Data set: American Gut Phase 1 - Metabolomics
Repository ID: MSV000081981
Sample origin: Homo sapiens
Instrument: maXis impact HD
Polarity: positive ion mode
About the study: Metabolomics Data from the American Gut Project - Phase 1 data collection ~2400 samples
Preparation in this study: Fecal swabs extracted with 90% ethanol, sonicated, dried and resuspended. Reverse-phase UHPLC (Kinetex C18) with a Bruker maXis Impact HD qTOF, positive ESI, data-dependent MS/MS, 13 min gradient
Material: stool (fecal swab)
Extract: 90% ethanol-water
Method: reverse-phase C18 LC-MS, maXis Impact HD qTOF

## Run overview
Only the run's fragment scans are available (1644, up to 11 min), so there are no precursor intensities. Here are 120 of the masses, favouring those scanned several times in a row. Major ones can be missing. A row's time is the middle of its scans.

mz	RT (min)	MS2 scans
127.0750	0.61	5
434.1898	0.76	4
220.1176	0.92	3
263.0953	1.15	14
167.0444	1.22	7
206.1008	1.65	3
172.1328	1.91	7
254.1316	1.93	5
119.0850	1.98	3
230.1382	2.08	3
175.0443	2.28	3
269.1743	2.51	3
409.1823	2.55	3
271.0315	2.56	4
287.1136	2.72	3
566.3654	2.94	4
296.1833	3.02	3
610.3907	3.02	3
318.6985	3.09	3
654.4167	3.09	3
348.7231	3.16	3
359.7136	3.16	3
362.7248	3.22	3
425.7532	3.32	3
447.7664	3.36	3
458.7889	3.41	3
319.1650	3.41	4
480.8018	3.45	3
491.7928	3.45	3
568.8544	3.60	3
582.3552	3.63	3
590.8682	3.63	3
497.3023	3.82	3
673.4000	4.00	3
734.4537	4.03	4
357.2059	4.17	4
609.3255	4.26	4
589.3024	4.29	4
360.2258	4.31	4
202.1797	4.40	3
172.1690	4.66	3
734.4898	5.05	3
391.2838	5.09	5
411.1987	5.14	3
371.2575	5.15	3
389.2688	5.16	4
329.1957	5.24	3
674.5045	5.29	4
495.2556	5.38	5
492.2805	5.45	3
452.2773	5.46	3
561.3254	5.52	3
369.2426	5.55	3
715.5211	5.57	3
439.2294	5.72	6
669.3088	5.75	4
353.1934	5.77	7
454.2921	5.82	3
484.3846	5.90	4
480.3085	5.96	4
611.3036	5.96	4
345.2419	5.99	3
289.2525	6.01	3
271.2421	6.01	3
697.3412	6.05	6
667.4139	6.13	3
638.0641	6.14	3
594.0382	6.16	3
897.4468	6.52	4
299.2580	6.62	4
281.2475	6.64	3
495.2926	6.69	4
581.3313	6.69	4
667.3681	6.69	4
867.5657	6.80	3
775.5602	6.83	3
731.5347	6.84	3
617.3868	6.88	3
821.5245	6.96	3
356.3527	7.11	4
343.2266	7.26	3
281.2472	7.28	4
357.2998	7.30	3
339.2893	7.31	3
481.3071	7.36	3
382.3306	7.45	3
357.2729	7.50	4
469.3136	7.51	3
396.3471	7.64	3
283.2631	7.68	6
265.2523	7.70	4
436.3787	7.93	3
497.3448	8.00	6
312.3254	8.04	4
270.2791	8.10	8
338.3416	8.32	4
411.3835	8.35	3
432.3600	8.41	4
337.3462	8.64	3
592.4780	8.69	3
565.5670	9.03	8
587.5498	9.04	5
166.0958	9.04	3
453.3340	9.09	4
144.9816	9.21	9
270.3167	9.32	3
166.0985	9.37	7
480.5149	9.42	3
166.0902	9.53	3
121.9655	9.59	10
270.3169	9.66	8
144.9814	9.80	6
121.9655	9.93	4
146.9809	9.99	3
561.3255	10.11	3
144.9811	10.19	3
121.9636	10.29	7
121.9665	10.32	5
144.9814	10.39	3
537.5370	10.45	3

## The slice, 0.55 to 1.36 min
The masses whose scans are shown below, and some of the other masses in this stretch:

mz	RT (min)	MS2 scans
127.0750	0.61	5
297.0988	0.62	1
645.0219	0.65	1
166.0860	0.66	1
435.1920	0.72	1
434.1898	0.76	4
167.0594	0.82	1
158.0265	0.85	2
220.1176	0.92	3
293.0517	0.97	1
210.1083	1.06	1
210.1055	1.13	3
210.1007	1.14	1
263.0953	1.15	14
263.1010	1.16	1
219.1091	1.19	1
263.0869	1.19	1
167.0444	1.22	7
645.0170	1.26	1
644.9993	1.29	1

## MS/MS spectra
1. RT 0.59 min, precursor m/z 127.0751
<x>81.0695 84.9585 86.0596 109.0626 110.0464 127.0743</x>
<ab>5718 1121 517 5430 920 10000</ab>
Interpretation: Ion formula C7H11O2+; adduct and structure open. This scan alone may not settle the call.

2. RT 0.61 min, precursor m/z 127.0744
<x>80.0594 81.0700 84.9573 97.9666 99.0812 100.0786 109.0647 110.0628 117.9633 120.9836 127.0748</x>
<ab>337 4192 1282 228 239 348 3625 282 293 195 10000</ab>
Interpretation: Ion C7H11O2+, likely [M+H]+ of C7H10O2; structure open. This scan alone may not settle the call. (p = 0.75).
Chance of each structure for C7H10O2 [M+H]+: CC1CC(C)C(=O)C1=O: 28%; 1-Cyclohexene-1-carboxylic acid, O=C(O)C1=CCCCC1: 3%; CCC1=C(O)C(=O)CC1: 3%; 3-Methyl-1,2-cyclohexanedione, CC1CCCC(=O)C1=O: 3%; something else: 63%
Assigned peaks: 81.0700 C6H9+ (CH2O2 lost); 109.0647 C7H9O+ (H2O lost); 127.0748 precursor

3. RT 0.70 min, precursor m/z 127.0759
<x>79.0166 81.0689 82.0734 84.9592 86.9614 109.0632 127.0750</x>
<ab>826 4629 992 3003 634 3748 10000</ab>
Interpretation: Ion formula C7H11O2+; adduct and structure open. This scan alone may not settle the call.

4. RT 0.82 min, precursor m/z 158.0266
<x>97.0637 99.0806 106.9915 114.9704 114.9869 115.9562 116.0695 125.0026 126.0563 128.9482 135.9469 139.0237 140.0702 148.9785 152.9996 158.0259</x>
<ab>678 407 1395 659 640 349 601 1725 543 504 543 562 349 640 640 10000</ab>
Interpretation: Tentative composition C6H8NO2S+. The call may need more than this one scan.

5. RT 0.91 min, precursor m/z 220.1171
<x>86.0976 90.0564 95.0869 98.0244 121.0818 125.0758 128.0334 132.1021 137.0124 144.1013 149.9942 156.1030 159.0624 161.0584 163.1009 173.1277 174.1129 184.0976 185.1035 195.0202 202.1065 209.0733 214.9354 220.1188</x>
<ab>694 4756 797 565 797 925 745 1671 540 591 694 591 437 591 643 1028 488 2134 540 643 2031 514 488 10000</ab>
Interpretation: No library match. No formula scored well. Mass differences fit H2O to 202.1065. Low-mass fragments fit 132.1021 C6H14NO2+.

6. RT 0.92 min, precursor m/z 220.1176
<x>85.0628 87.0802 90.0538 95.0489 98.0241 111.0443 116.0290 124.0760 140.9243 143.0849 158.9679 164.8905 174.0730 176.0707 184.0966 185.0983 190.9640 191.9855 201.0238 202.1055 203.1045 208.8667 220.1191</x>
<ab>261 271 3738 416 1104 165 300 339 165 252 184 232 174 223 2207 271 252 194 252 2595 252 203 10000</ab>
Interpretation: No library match. No formula scored well. Mass differences fit H2O to 202.1055, 2 H2O to 184.0966. Low-mass fragments fit 90.0538 C3H8NO2+.

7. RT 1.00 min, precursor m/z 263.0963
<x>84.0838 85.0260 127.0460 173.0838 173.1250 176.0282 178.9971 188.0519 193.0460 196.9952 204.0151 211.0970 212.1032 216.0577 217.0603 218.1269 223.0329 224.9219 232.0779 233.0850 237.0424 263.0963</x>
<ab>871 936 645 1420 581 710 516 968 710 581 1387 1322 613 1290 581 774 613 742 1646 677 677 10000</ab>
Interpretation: [M+H]+ of C12H14N4OS, probably Thiochrome, CC1=C(CCO)SC2=Nc3nc(C)ncc3CN21.

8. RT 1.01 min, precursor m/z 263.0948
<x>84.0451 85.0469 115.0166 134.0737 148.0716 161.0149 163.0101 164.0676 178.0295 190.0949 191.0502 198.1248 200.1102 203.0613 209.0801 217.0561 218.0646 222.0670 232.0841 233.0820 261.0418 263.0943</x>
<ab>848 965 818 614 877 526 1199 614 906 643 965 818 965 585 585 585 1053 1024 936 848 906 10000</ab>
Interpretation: Ion formula C12H15N4OS+; adduct and structure open. This scan alone may not settle the call.

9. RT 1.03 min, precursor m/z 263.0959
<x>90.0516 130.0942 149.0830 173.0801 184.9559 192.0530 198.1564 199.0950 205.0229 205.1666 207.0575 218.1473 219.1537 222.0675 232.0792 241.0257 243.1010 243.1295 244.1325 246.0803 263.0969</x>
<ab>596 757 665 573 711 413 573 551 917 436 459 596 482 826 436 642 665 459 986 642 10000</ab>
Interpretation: Tentative composition C12H15N4OS+.

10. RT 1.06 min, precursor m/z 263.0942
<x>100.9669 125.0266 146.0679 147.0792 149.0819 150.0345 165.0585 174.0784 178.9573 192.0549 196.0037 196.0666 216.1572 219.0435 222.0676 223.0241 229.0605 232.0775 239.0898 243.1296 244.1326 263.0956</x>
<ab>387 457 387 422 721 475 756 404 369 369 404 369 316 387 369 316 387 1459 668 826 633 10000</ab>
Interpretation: Ion formula C12H15N4OS+; adduct and structure open. This scan alone may not settle the call.

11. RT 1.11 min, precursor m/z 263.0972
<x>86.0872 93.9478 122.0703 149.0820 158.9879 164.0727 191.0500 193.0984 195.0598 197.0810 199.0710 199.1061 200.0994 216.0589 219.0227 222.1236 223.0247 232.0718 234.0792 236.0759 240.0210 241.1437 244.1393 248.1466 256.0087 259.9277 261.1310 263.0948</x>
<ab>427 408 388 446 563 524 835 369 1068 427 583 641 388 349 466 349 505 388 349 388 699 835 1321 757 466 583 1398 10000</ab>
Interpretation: Ion formula C12H15N4OS+; adduct and structure open. This scan alone may not settle the call.

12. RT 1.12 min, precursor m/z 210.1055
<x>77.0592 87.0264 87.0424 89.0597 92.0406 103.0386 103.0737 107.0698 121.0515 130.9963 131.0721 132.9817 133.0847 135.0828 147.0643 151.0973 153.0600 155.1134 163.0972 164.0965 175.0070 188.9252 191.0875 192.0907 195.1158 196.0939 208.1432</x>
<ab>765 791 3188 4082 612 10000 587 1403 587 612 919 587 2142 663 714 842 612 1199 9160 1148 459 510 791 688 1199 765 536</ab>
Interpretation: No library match. No formula scored well.

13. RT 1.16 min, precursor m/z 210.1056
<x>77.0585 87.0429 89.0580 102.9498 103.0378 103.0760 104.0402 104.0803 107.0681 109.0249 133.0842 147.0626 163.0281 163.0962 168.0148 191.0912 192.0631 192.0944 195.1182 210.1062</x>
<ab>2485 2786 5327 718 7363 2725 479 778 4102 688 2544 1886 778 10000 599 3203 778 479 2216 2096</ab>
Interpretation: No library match. No formula scored well. Low-mass fragments fit 103.0378 C4H7O3+.

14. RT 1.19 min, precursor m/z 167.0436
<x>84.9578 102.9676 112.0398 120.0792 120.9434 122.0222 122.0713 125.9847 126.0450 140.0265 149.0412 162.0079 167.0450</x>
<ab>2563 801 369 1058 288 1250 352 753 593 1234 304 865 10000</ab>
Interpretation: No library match. No formula scored well. Mass differences fit CH3NO to 122.0222. Low-mass fragments fit 112.0398 C5H6NO2+.

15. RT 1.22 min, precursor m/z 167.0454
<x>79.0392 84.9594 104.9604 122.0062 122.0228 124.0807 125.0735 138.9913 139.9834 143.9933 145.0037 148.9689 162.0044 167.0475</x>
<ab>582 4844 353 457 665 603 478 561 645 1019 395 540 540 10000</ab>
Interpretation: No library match. No formula scored well. Mass differences fit CH3NO to 122.0228. Low-mass fragments fit 79.0392 C2H7O3+.

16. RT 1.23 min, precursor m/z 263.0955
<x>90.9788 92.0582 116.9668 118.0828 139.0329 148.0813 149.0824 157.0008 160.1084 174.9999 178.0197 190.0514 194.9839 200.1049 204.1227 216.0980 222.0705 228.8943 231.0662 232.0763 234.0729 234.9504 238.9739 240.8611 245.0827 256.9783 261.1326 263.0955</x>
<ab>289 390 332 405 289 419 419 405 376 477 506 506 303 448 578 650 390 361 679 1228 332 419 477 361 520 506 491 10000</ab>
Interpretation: Tentative composition C12H15N4OS+.

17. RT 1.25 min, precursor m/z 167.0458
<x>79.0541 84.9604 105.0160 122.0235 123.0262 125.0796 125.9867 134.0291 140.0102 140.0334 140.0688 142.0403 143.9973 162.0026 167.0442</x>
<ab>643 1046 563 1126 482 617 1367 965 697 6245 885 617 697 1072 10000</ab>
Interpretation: Ion C7H7N2O3+, likely [M+H]+ of C7H6N2O3; structure open. This scan alone may not settle the call. (p = 0.79).
Chance of each structure for C7H6N2O3 [M+H]+: 6-carbamoylpyridine-2-carboxylic acid, NC(=O)c1cccc(C(=O)O)n1: 9%; 2-carbamoylpyridine-4-carboxylic acid, NC(=O)c1cc(C(=O)O)ccn1: 6%; something else: 85%
Assigned peaks: 79.0541 C6H7+ (CN2O3 lost); 122.0235 C6H4NO2+ (CH3NO lost); 140.0334 C6H6NO3+ (HCN lost); 167.0442 precursor

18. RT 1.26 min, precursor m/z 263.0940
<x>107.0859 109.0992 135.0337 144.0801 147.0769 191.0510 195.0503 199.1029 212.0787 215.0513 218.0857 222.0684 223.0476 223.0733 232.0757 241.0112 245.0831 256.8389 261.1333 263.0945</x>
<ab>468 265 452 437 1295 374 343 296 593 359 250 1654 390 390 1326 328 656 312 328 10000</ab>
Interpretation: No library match. No formula scored well. Mass differences fit H2O to 245.0831. Low-mass fragments fit 144.0801 C10H10N+, 107.0859 C8H11+.

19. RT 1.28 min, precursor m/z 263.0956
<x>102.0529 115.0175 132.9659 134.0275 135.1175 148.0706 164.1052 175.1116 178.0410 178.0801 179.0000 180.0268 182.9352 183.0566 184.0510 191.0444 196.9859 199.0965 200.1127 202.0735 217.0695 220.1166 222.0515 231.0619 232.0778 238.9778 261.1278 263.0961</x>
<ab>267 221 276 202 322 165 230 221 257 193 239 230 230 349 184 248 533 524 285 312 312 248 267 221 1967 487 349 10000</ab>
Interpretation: Tentatively Thiochrome, CC1=C(CCO)SC2=Nc3nc(C)ncc3CN21 (C12H14N4OS, [M+H]+).

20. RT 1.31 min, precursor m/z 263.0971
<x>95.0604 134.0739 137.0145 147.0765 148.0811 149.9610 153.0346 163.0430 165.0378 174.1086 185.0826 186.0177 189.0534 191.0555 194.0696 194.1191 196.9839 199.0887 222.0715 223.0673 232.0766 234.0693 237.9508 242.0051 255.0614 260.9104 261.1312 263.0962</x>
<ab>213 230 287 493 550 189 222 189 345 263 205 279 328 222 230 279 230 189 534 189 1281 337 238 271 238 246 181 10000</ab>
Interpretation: Tentative composition C12H15N4OS+. This scan alone may not settle the call.

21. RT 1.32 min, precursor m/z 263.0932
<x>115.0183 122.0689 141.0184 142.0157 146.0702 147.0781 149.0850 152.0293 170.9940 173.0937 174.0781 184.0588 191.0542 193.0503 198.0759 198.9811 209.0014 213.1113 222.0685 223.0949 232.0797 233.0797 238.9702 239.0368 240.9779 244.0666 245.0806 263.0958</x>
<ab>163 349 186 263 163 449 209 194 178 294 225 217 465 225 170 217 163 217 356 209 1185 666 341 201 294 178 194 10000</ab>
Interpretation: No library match. No formula scored well. Low-mass fragments fit 146.0702 C8H8N3+, 141.0184 C6H5O4+.

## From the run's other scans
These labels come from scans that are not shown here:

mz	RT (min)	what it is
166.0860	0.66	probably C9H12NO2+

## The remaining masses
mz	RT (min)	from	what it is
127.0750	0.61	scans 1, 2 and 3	probably C7H10O2 [M+H]+
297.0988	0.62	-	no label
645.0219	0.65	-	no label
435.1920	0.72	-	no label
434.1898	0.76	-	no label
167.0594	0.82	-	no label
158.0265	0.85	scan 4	tentatively C6H8NO2S+
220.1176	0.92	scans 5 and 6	no label
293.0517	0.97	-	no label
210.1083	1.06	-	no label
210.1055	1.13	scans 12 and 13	no label
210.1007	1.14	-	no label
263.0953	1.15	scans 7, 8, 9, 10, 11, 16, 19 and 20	likely Thiochrome, C12H14N4OS [M+H]+
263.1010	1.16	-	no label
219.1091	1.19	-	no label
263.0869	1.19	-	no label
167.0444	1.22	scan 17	probably C7H6N2O3 [M+H]+
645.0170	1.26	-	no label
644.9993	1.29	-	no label